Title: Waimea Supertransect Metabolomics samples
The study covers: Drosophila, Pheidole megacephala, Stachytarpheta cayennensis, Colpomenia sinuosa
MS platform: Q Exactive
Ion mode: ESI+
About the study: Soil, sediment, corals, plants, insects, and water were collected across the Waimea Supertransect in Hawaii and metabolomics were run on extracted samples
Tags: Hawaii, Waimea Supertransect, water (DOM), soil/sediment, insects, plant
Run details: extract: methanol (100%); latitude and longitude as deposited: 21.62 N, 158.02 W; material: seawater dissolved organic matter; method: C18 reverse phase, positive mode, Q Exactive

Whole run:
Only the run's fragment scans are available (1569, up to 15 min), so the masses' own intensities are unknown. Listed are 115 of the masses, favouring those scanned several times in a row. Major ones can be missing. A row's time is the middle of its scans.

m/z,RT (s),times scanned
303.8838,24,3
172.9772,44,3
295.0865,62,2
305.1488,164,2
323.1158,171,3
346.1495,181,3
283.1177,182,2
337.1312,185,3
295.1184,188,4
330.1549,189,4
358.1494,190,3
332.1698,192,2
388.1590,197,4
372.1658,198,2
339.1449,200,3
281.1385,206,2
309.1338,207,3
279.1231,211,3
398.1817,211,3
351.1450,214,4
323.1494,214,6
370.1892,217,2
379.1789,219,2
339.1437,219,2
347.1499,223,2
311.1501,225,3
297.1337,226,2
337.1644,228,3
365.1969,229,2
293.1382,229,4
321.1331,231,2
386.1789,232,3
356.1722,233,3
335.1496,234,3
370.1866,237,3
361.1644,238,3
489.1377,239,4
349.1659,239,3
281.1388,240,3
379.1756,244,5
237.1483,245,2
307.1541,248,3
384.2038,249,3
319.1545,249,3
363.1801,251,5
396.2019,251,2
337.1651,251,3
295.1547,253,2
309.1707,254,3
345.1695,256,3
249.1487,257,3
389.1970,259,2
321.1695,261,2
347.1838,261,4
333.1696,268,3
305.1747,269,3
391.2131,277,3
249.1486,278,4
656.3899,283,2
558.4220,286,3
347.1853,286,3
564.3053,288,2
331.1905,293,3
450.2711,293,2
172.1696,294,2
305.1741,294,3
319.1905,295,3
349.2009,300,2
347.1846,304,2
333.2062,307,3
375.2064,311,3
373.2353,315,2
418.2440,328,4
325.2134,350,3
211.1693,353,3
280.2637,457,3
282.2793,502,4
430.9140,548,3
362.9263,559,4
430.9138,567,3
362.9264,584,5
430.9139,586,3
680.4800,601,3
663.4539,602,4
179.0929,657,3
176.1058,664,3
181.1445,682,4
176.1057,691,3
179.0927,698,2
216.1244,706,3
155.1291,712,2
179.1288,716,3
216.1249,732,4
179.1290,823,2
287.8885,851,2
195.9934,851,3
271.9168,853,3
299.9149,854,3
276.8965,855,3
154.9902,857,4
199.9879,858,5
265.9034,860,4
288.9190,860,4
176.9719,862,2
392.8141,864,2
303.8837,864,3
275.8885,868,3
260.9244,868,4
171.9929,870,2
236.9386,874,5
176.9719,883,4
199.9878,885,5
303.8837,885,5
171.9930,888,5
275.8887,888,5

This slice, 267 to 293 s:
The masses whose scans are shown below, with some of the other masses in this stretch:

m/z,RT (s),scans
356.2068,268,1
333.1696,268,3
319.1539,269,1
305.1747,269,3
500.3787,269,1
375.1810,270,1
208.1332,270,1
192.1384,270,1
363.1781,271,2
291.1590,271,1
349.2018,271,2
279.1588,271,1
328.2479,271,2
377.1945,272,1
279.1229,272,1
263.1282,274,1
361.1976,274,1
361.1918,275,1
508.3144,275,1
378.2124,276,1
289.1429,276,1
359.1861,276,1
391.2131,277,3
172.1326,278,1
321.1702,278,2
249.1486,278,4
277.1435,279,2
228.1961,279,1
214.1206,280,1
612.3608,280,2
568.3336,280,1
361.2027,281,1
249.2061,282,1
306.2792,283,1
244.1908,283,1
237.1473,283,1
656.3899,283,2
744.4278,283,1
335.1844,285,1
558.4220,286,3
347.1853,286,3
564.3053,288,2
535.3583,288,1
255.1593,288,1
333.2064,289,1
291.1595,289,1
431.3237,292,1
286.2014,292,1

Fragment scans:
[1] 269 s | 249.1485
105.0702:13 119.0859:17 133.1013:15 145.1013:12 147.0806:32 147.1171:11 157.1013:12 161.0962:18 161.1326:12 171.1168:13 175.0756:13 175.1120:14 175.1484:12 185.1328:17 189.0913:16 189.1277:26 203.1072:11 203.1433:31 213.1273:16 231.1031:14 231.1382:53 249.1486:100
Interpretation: Composition C15H21O3+; not identified further. Estimated probability 1.00. Likely class: Prenol lipids.
Annotated peaks:
- 105.0702: C8H9+ (C7H12O3 lost)
- 119.0859: C9H11+ (C6H10O3 lost)
- 133.1013: C10H13+ (C5H8O3 lost)
- 145.1013: C11H13+ (C4H8O3 lost)
- 147.0806: C10H11O+ (C5H10O2 lost)
- 147.1171: C11H15+ (C4H6O3 lost)
- 157.1013: C12H13+ (C3H8O3 lost)
- 161.0962: C11H13O+ (C4H8O2 lost)
- 161.1326: C12H17+ (C3H4O3 lost)
- 171.1168: C13H15+ (C2H6O3 lost)
- 175.0756: C11H11O2+ (C4H10O lost)
- 175.1120: C12H15O+ (C3H6O2 lost)
- 175.1484: C13H19+ (C2H2O3 lost)
- 185.1328: C14H17+ (CH2O2 + H2O lost)
- 189.0913: C12H13O2+ (C3H8O lost)
- 189.1277: C13H17O+ (C2H4O2 lost)
- 203.1072: C13H15O2+ (C2H6O lost)
- 203.1433: C14H19O+ (CH2O2 lost)
- 213.1273: C15H17O+ (2 H2O lost)
- 231.1382: C15H19O2+ (H2O lost)
- 249.1486: C15H21O3+ (precursor)

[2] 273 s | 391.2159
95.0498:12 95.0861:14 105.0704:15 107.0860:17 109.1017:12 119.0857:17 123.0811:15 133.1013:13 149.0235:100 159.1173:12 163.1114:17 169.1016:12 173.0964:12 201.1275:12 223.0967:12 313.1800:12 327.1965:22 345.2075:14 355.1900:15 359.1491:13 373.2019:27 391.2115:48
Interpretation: Low-mass fragments fit 169.1016 C13H13+, 159.1173 C12H15+, 133.1013 C10H13+, 119.0857 C9H11+, 109.1017 C8H13+, 107.0860 C8H11+, 105.0704 C8H9+, 95.0861 C7H11+, 95.0498 C6H7O+.

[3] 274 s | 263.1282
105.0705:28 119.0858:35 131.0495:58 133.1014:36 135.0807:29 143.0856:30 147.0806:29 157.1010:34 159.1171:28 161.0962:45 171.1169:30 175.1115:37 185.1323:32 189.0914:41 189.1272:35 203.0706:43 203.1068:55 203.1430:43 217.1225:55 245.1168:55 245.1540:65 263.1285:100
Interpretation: Composition C15H19O4+; not identified further. Estimated probability 1.00.
Annotated peaks:
- 105.0705: C8H9+ (C7H10O4 lost)
- 119.0858: C9H11+ (C6H8O4 lost)
- 131.0495: C9H7O+ (C6H12O3 lost)
- 133.1014: C10H13+ (C5H6O4 lost)
- 135.0807: C9H11O+ (C6H8O3 lost)
- 143.0856: C11H11+ (C4H8O4 lost)
- 147.0806: C10H11O+ (C5H8O3 lost)
- 157.1010: C12H13+ (C3H6O4 lost)
- 159.1171: C12H15+ (C3H4O4 lost)
- 161.0962: C11H13O+ (C4H6O3 lost)
- 171.1169: C13H15+ (C2H4O4 lost)
- 175.1115: C12H15O+ (C3H4O3 lost)
- 185.1323: C14H17+ (CH2O4 lost)
- 189.0914: C12H13O2+ (C3H6O2 lost)
- 189.1272: C13H17O+ (C2H2O3 lost)
- 203.0706: C12H11O3+ (C3H8O lost)
- 203.1068: C13H15O2+ (C2H4O2 lost)
- 217.1225: C14H17O2+ (CH2O2 lost)
- 245.1168: C15H17O3+ (H2O lost)
- 263.1285: C15H19O4+ (precursor)

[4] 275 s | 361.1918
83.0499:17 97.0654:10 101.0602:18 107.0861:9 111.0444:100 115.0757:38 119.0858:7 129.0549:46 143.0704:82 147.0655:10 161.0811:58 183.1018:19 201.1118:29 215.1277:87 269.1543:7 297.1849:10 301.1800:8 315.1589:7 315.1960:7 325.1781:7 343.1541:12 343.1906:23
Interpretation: Ion formula probably C21H27O5+. What was isolated is the M+2 isotope of that ion. Estimated probability 0.53.

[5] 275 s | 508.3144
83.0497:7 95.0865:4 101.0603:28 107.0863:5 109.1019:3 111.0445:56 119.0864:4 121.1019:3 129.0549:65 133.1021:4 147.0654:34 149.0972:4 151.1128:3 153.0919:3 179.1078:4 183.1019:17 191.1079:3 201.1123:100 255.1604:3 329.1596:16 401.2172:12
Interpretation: [M+NH4]+ of C24H42O10, probably O=C(CCCCC(=O)OCCCCOC(=O)CCCCC(=O)OCCCCO)OCCCCO. Estimated probability 0.76. Likely class: Carboxylic acids and derivatives.
Chance of each structure for C24H42O10 [M+NH4]+:
- O=C(CCCCC(=O)OCCCCOC(=O)CCCCC(=O)OCCCCO)OCCCCO 76%
- not listed 24%
Annotated peaks:
- 83.0497: C5H7O+
- 95.0865: C7H11+
- 101.0603: C5H9O2+
- 107.0863: C8H11+
- 111.0445: C6H7O2+
- 129.0549: C6H9O3+
- 133.1021: C10H13+
- 147.0654: C6H11O4+
- 149.0972: C10H13O+
- 183.1019: C10H15O3+
- 201.1123: C10H17O4+ (piece *C(=O)CCCCC(=O)OCCCCO)

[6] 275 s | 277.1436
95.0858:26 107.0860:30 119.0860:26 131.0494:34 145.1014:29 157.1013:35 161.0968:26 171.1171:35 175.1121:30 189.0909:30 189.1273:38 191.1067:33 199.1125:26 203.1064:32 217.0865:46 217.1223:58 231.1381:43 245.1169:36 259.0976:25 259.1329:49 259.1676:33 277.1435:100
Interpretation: Composition C16H21O4+; not identified further. Estimated probability 1.00.
Annotated peaks:
- 95.0858: C7H11+ (C9H10O4 lost)
- 107.0860: C8H11+ (C8H10O4 lost)
- 119.0860: C9H11+ (C7H10O4 lost)
- 131.0494: C9H7O+ (C7H14O3 lost)
- 145.1014: C11H13+ (C5H8O4 lost)
- 157.1013: C12H13+ (C4H8O4 lost)
- 161.0968: C11H13O+ (C5H8O3 lost)
- 171.1171: C13H15+ (C3H6O4 lost)
- 175.1121: C12H15O+ (C4H6O3 lost)
- 189.0909: C12H13O2+ (C4H8O2 lost)
- 189.1273: C13H17O+ (C3H4O3 lost)
- 191.1067: C12H15O2+ (C4H6O2 lost)
- 199.1125: C14H15O+ (C2H6O3 lost)
- 203.1064: C13H15O2+ (C3H6O2 lost)
- 217.0865: C13H13O3+ (C3H8O lost)
- 217.1223: C14H17O2+ (C2H4O2 lost)
- 231.1381: C15H19O2+ (CH2O2 lost)
- 245.1169: C15H17O3+ (CH4O lost)
- 259.1329: C16H19O3+ (H2O lost)
- 277.1435: C16H21O4+ (precursor)

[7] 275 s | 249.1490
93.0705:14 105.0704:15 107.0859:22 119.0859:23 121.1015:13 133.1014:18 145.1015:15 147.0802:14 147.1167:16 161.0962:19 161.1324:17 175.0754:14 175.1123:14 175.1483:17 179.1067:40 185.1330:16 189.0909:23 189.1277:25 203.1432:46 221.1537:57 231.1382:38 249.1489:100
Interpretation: C15H21O3+; most likely C15H20O3 as [M+H]+. No structure assigned. Estimated probability 0.83. Likely class: Prenol lipids.
Annotated peaks:
- 93.0705: C7H9+ (C8H12O3 lost)
- 105.0704: C8H9+ (C7H12O3 lost)
- 107.0859: C8H11+ (C7H10O3 lost)
- 119.0859: C9H11+ (C6H10O3 lost)
- 121.1015: C9H13+ (C6H8O3 lost)
- 133.1014: C10H13+ (C5H8O3 lost)
- 145.1015: C11H13+ (C4H8O3 lost)
- 147.0802: C10H11O+ (C5H10O2 lost)
- 147.1167: C11H15+ (C4H6O3 lost)
- 161.0962: C11H13O+ (C4H8O2 lost)
- 161.1324: C12H17+ (C3H4O3 lost)
- 175.0754: C11H11O2+ (C4H10O lost)
- 175.1123: C12H15O+ (C3H6O2 lost)
- 175.1483: C13H19+ (C2H2O3 lost)
- 179.1067: C11H15O2+ (C4H6O lost)
- 185.1330: C14H17+ (CH2O2 + H2O lost)
- 189.0909: C12H13O2+ (C3H8O lost)
- 189.1277: C13H17O+ (C2H4O2 lost)
- 203.1432: C14H19O+ (CH2O2 lost)
- 221.1537: C14H21O2+ (CO lost)
- 231.1382: C15H19O2+ (H2O lost)
- 249.1489: C15H21O3+ (precursor)

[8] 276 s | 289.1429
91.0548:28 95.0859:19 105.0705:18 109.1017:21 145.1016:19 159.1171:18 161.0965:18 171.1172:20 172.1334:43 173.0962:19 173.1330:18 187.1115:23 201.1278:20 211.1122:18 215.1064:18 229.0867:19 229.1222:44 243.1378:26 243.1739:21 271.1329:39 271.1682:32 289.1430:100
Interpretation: Composition C17H21O4+; not identified further. A better scan would help confirm this. Estimated probability 0.93.
Annotated peaks:
- 91.0548: C7H7+ (C10H14O4 lost)
- 95.0859: C7H11+ (C10H10O4 lost)
- 105.0705: C8H9+ (C9H12O4 lost)
- 109.1017: C8H13+ (C9H8O4 lost)
- 145.1016: C11H13+ (C6H8O4 lost)
- 159.1171: C12H15+ (C5H6O4 lost)
- 161.0965: C11H13O+ (C6H8O3 lost)
- 171.1172: C13H15+ (C4H6O4 lost)
- 173.0962: C12H13O+ (C5H8O3 lost)
- 173.1330: C13H17+ (C4H4O4 lost)
- 187.1115: C13H15O+ (C4H6O3 lost)
- 201.1278: C14H17O+ (C3H4O3 lost)
- 211.1122: C15H15O+ (C2H6O3 lost)
- 215.1064: C14H15O2+ (C3H6O2 lost)
- 229.0867: C14H13O3+ (C3H8O lost)
- 229.1222: C15H17O2+ (C2H4O2 lost)
- 243.1378: C16H19O2+ (CH2O2 lost)
- 271.1329: C17H19O3+ (H2O lost)
- 289.1430: C17H21O4+ (precursor)

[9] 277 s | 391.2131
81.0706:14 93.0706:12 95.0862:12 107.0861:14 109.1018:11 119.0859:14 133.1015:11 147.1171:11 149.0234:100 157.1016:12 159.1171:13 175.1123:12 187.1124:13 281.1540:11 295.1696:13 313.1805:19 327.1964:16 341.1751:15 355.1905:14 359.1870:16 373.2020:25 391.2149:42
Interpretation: Ion formula probably C22H31O6+. Estimated probability 0.69.
Annotated peaks:
- 81.0706: C6H9+
- 93.0706: C7H9+
- 95.0862: C7H11+
- 107.0861: C8H11+
- 109.1018: C8H13+
- 119.0859: C9H11+
- 133.1015: C10H13+
- 147.1171: C11H15+
- 149.0234: C8H5O3+
- 157.1016: C12H13+
- 159.1171: C12H15+
- 175.1123: C12H15O+
- 187.1124: C13H15O+
- 281.1540: C19H21O2+
- 295.1696: C20H23O2+
- 313.1805: C20H25O3+ (C2H6O3 lost)
- 327.1964: C21H27O3+ (CH2O2 + H2O lost)
- 341.1751: C21H25O4+
- 355.1905: C22H27O4+ (2 H2O lost)
- 359.1870: C21H27O5+ (CH4O lost)
- 373.2020: C22H29O5+ (H2O lost)
- 391.2149: C22H31O6+ (precursor)

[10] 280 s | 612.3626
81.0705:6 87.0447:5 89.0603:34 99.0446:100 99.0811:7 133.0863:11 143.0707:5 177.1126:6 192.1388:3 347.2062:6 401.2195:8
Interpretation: C28H54NO13+; most likely C28H50O13 as [M+NH4]+. No structure assigned. A better scan would help confirm this. Estimated probability 0.92.
Annotated peaks:
- 81.0705: C6H9+
- 87.0447: C4H7O2+
- 89.0603: C4H9O2+
- 99.0446: C5H7O2+
- 99.0811: C6H11O+
- 133.0863: C6H13O3+
- 143.0707: C7H11O3+
- 177.1126: C8H17O4+
- 347.2062: C17H31O7+

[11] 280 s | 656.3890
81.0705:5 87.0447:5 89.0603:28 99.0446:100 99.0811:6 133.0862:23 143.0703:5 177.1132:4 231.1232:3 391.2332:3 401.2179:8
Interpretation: C30H58NO14+; most likely C30H54O14 as [M+NH4]+. No structure assigned. Estimated probability 0.99. Likely class: Carboxylic acids and derivatives.
Annotated peaks:
- 81.0705: C6H9+
- 87.0447: C4H7O2+
- 89.0603: C4H9O2+
- 99.0446: C5H7O2+
- 99.0811: C6H11O+
- 133.0862: C6H13O3+
- 143.0703: C7H11O3+

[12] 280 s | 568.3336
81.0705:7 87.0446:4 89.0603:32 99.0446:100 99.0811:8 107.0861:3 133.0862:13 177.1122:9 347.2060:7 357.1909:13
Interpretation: C26H50NO12+; most likely C26H46O12 as [M+NH4]+. No structure assigned. Estimated probability 0.97.
Annotated peaks:
- 81.0705: C6H9+
- 87.0446: C4H7O2+
- 89.0603: C4H9O2+
- 99.0446: C5H7O2+
- 99.0811: C6H11O+
- 133.0862: C6H13O3+
- 177.1122: C8H17O4+
- 347.2060: C17H31O7+

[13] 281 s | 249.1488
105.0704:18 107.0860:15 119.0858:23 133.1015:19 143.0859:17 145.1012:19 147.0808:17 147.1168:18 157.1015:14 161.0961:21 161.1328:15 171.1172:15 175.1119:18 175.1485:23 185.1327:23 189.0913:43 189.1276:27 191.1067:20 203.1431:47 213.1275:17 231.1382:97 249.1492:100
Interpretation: C15H21O3+; most likely C15H20O3 as [M+H]+. No structure assigned. Estimated probability 0.80. Likely class: Prenol lipids.
Annotated peaks:
- 105.0704: C8H9+ (C7H12O3 lost)
- 107.0860: C8H11+ (C7H10O3 lost)
- 119.0858: C9H11+ (C6H10O3 lost)
- 133.1015: C10H13+ (C5H8O3 lost)
- 143.0859: C11H11+ (C4H10O3 lost)
- 145.1012: C11H13+ (C4H8O3 lost)
- 147.0808: C10H11O+ (C5H10O2 lost)
- 147.1168: C11H15+ (C4H6O3 lost)
- 157.1015: C12H13+ (C3H8O3 lost)
- 161.0961: C11H13O+ (C4H8O2 lost)
- 161.1328: C12H17+ (C3H4O3 lost)
- 171.1172: C13H15+ (C2H6O3 lost)
- 175.1119: C12H15O+ (C3H6O2 lost)
- 175.1485: C13H19+ (C2H2O3 lost)
- 185.1327: C14H17+ (CH2O2 + H2O lost)
- 189.0913: C12H13O2+ (C3H8O lost)
- 189.1276: C13H17O+ (C2H4O2 lost)
- 191.1067: C12H15O2+ (C3H6O lost)
- 203.1431: C14H19O+ (CH2O2 lost)
- 213.1275: C15H17O+ (2 H2O lost)
- 231.1382: C15H19O2+ (H2O lost)
- 249.1492: C15H21O3+ (precursor)

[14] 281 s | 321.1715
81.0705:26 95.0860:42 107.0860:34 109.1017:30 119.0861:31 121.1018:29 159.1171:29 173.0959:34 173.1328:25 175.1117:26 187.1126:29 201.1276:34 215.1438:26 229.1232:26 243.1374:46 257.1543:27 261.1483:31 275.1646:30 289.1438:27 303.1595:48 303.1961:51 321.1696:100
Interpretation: C18H25O5+; most likely C18H24O5 as [M+H]+. No structure assigned. Estimated probability 0.84.
Annotated peaks:
- 81.0705: C6H9+
- 95.0860: C7H11+
- 107.0860: C8H11+
- 109.1017: C8H13+
- 119.0861: C9H11+
- 121.1018: C9H13+
- 159.1171: C12H15+ (C6H10O5 lost)
- 173.0959: C12H13O+ (C6H12O4 lost)
- 173.1328: C13H17+ (C5H8O5 lost)
- 175.1117: C12H15O+ (C6H10O4 lost)
- 187.1126: C13H15O+ (C5H10O4 lost)
- 201.1276: C14H17O+ (C4H8O4 lost)
- 215.1438: C15H19O+ (C3H6O4 lost)
- 229.1232: C15H17O2+ (C3H8O3 lost)
- 257.1543: C17H21O2+ (CH2O2 + H2O lost)
- 261.1483: C16H21O3+ (C2H4O2 lost)
- 275.1646: C17H23O3+ (CH2O2 lost)
- 289.1438: C17H21O4+ (CH4O lost)
- 303.1595: C18H23O4+ (H2O lost)
- 321.1696: C18H25O5+ (precursor)

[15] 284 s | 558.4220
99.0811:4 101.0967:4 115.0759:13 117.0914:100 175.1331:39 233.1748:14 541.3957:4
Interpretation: Tentatively PPG (9), CC(O)COC(C)COC(C)COC(C)COC(C)COC(C)COC(C)COC(C)COC(C)CO (C27H56O10, [M+NH4]+). Estimated probability 0.56.
Chance of each structure for C27H56O10 [M+NH4]+:
- PPG (9), CC(O)COC(C)COC(C)COC(C)COC(C)COC(C)COC(C)COC(C)COC(C)CO 56%
- not listed 44%
Annotated peaks:
- 99.0811: C6H11O+
- 101.0967: C6H13O+
- 115.0759: C6H11O2+
- 117.0914: C6H13O2+
- 175.1331: C9H19O3+
- 233.1748: C12H25O4+
- 541.3957: C27H57O10+ (NH3 lost)

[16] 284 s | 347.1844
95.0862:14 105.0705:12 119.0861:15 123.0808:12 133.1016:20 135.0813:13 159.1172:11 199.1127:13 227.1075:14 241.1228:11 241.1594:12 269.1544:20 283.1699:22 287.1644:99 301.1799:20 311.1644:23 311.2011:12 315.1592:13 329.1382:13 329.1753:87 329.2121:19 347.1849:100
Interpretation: Composition C20H27O5+; not identified further. Estimated probability 1.00.
Annotated peaks:
- 95.0862: C7H11+
- 105.0705: C8H9+
- 119.0861: C9H11+
- 123.0808: C8H11O+
- 133.1016: C10H13+
- 135.0813: C9H11O+
- 159.1172: C12H15+ (C8H12O5 lost)
- 199.1127: C14H15O+ (C6H12O4 lost)
- 227.1075: C15H15O2+ (C5H12O3 lost)
- 241.1228: C16H17O2+ (C4H10O3 lost)
- 241.1594: C17H21O+ (C3H6O4 lost)
- 269.1544: C18H21O2+ (C2H6O3 lost)
- 283.1699: C19H23O2+ (CH2O2 + H2O lost)
- 287.1644: C18H23O3+ (C2H4O2 lost)
- 301.1799: C19H25O3+ (CH2O2 lost)
- 311.1644: C20H23O3+ (2 H2O lost)
- 315.1592: C19H23O4+ (CH4O lost)
- 329.1753: C20H25O4+ (H2O lost)
- 347.1849: C20H27O5+ (precursor)

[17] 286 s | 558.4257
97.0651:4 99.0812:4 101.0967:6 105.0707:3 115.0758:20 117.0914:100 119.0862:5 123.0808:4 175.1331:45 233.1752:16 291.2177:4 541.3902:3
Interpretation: Tentatively PPG (9), CC(O)COC(C)COC(C)COC(C)COC(C)COC(C)COC(C)COC(C)COC(C)CO (C27H56O10, [M+NH4]+). Estimated probability 0.55. Likely class: Organooxygen compounds.
Chance of each structure for C27H56O10 [M+NH4]+:
- PPG (9), CC(O)COC(C)COC(C)COC(C)COC(C)COC(C)COC(C)COC(C)COC(C)CO 55%
- not listed 45%
Annotated peaks:
- 97.0651: C6H9O+
- 101.0967: C6H13O+
- 115.0758: C6H11O2+
- 117.0914: C6H13O2+
- 119.0862: C9H11+
- 175.1331: C9H19O3+
- 233.1752: C12H25O4+
- 291.2177: C15H31O5+

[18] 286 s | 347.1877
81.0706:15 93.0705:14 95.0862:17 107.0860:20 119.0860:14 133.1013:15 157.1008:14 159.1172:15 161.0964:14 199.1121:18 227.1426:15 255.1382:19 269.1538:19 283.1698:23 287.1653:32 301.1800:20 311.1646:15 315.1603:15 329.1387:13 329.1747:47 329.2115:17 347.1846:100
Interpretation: Composition C20H27O5+; not identified further. Estimated probability 1.00.
Annotated peaks:
- 81.0706: C6H9+
- 93.0705: C7H9+
- 95.0862: C7H11+
- 107.0860: C8H11+
- 119.0860: C9H11+
- 133.1013: C10H13+
- 157.1008: C12H13+ (C8H14O5 lost)
- 159.1172: C12H15+ (C8H12O5 lost)
- 161.0964: C11H13O+ (C9H14O4 lost)
- 199.1121: C14H15O+ (C6H12O4 lost)
- 227.1426: C16H19O+ (C4H8O4 lost)
- 255.1382: C17H19O2+ (C3H8O3 lost)
- 269.1538: C18H21O2+ (C2H6O3 lost)
- 283.1698: C19H23O2+ (CH2O2 + H2O lost)
- 287.1653: C18H23O3+ (C2H4O2 lost)
- 301.1800: C19H25O3+ (CH2O2 lost)
- 311.1646: C20H23O3+ (2 H2O lost)
- 315.1603: C19H23O4+ (CH4O lost)
- 329.1747: C20H25O4+ (H2O lost)
- 347.1846: C20H27O5+ (precursor)

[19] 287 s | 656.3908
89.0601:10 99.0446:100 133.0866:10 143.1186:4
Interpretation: Low-mass fragments fit 99.0446 C5H7O2+, 89.0601 C4H9O2+.

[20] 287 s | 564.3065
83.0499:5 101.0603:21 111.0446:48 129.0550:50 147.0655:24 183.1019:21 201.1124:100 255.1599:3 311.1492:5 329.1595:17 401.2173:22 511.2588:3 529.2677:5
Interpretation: C26H46NO12+; most likely C26H42O12 as [M+NH4]+. No structure assigned. Estimated probability 0.98. Likely class: Carboxylic acids and derivatives.
Chance of each structure for C26H42O12 [M+NH4]+:
- O=C(O)CCCCC(=O)OCCCCOC(=O)CCCCC(=O)OCCCCOC(=O)CCCCC(=O)O (in silico) 18%
- not listed 82%
Annotated peaks:
- 83.0499: C5H7O+
- 101.0603: C5H9O2+
- 111.0446: C6H7O2+
- 129.0550: C6H9O3+
- 147.0655: C6H11O4+
- 183.1019: C10H15O3+
- 201.1124: C10H17O4+
- 311.1492: C16H23O6+
- 329.1595: C16H25O7+
- 401.2173: C20H33O8+ (C6H13NO4 lost)
- 529.2677: C26H41O11+ (H2O + NH3 lost)

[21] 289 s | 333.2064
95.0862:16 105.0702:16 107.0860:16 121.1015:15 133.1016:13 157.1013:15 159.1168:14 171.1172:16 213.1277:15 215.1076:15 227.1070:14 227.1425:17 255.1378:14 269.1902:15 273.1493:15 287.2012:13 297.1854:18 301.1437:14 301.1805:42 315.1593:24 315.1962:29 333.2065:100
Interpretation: C20H29O4+; most likely C20H28O4 as [M+H]+. No structure assigned. Estimated probability 0.72.
Chance of each structure for C20H28O4 [M+H]+:
- C=C1CCC2C(C)(CO)C(O)CCC2(C)C1C=CC1=CCOC1=O 19%
- not listed 81%
Annotated peaks:
- 95.0862: C7H11+
- 105.0702: C8H9+
- 107.0860: C8H11+
- 121.1015: C9H13+
- 133.1016: C10H13+
- 157.1013: C12H13+ (C8H16O4 lost)
- 159.1168: C12H15+ (C8H14O4 lost)
- 171.1172: C13H15+ (C7H14O4 lost)
- 213.1277: C15H17O+ (C5H12O3 lost)
- 215.1076: C14H15O2+ (C6H14O2 lost)
- 255.1378: C17H19O2+
- 269.1902: C19H25O+ (CH2O2 + H2O lost)
- 273.1493: C17H21O3+ (C3H8O lost)
- 287.2012: C19H27O2+ (CH2O2 lost)
- 297.1854: C20H25O2+ (2 H2O lost)
- 301.1805: C19H25O3+ (CH4O lost)
- 315.1962: C20H27O3+ (H2O lost)
- 333.2065: C20H29O4+ (precursor)

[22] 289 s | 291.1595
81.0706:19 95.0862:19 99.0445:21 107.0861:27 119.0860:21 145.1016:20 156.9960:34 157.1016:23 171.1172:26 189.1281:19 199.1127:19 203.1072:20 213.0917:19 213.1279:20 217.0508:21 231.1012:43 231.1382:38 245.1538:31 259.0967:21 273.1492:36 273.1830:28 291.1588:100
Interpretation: Composition C17H23O4+; not identified further. Estimated probability 0.99.
Annotated peaks:
- 81.0706: C6H9+
- 95.0862: C7H11+ (C10H12O4 lost)
- 99.0445: C5H7O2+ (C12H16O2 lost)
- 107.0861: C8H11+ (C9H12O4 lost)
- 119.0860: C9H11+ (C8H12O4 lost)
- 145.1016: C11H13+ (C6H10O4 lost)
- 157.1016: C12H13+ (C5H10O4 lost)
- 171.1172: C13H15+ (C4H8O4 lost)
- 189.1281: C13H17O+ (C4H6O3 lost)
- 199.1127: C14H15O+ (C3H8O3 lost)
- 203.1072: C13H15O2+ (C4H8O2 lost)
- 213.0917: C14H13O2+
- 213.1279: C15H17O+ (C2H6O3 lost)
- 231.1012: C14H15O3+ (C3H8O lost)
- 231.1382: C15H19O2+ (C2H4O2 lost)
- 245.1538: C16H21O2+ (CH2O2 lost)
- 273.1492: C17H21O3+ (H2O lost)
- 291.1588: C17H23O4+ (precursor)

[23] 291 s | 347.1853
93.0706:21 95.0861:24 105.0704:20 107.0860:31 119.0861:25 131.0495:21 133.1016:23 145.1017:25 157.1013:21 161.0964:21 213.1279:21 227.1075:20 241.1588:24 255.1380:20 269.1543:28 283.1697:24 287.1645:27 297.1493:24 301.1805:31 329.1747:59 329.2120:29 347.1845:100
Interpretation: Composition C20H27O5+; not identified further. Estimated probability 0.99.
Annotated peaks:
- 93.0706: C7H9+
- 95.0861: C7H11+
- 105.0704: C8H9+
- 107.0860: C8H11+
- 119.0861: C9H11+
- 131.0495: C9H7O+
- 133.1016: C10H13+
- 145.1017: C11H13+
- 157.1013: C12H13+ (C8H14O5 lost)
- 161.0964: C11H13O+ (C9H14O4 lost)
- 213.1279: C15H17O+ (C5H10O4 lost)
- 227.1075: C15H15O2+ (C5H12O3 lost)
- 241.1588: C17H21O+ (C3H6O4 lost)
- 255.1380: C17H19O2+ (C3H8O3 lost)
- 269.1543: C18H21O2+ (C2H6O3 lost)
- 283.1697: C19H23O2+ (CH2O2 + H2O lost)
- 287.1645: C18H23O3+ (C2H4O2 lost)
- 297.1493: C19H21O3+
- 301.1805: C19H25O3+ (CH2O2 lost)
- 329.1747: C20H25O4+ (H2O lost)
- 347.1845: C20H27O5+ (precursor)

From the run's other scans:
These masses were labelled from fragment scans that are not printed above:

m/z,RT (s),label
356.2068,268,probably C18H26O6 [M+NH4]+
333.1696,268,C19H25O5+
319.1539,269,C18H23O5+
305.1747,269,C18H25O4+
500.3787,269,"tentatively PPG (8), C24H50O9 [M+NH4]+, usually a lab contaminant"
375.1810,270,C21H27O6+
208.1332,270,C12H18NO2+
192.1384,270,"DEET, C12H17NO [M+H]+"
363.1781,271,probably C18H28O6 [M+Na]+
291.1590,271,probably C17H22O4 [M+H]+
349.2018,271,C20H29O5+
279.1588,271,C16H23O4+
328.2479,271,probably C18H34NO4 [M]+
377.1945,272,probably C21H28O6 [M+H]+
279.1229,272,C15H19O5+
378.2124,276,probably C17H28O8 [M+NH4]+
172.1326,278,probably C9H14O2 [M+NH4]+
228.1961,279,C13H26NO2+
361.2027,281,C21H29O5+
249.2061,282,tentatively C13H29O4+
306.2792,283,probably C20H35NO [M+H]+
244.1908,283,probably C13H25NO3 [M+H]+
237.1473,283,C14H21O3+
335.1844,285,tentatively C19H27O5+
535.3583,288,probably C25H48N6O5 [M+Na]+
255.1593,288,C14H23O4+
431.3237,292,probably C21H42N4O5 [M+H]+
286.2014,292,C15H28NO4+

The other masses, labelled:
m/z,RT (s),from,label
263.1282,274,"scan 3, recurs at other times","C15H19O4+ (perhaps background, or a peak's tail)"
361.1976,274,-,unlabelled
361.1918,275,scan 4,perhaps an isotope peak of C21H27O5+
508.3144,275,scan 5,"likely O=C(CCCCC(=O)OCCCCOC(=O)CCCCC(=O)OCCCCO)OCCCCO, C24H42O10 [M+NH4]+, usually a lab contaminant"
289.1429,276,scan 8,probably C17H21O4+
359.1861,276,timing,probably [M+H-H2O]+ of the molecule that gives 377.1945 (C21H28O6)
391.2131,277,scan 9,tentatively C22H31O6+
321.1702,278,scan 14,probably C18H24O5 [M+H]+
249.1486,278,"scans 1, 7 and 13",probably C15H20O3 [M+H]+
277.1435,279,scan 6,C16H21O4+
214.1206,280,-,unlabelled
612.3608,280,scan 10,probably C28H50O13 [M+NH4]+
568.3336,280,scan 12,probably C26H46O12 [M+NH4]+
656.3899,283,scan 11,probably C30H54O14 [M+NH4]+
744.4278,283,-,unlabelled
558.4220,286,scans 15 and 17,"tentatively PPG (9), C27H56O10 [M+NH4]+, usually a lab contaminant"
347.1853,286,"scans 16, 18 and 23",C20H27O5+
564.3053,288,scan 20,probably C26H42O12 [M+NH4]+
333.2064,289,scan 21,probably C20H28O4 [M+H]+
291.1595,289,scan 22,C17H23O4+

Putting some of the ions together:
- At 272 s, 2 masses probably come from one molecule, C21H28O6: 377.1945 [M+H]+ and 359.1861 [M+H-H2O]+.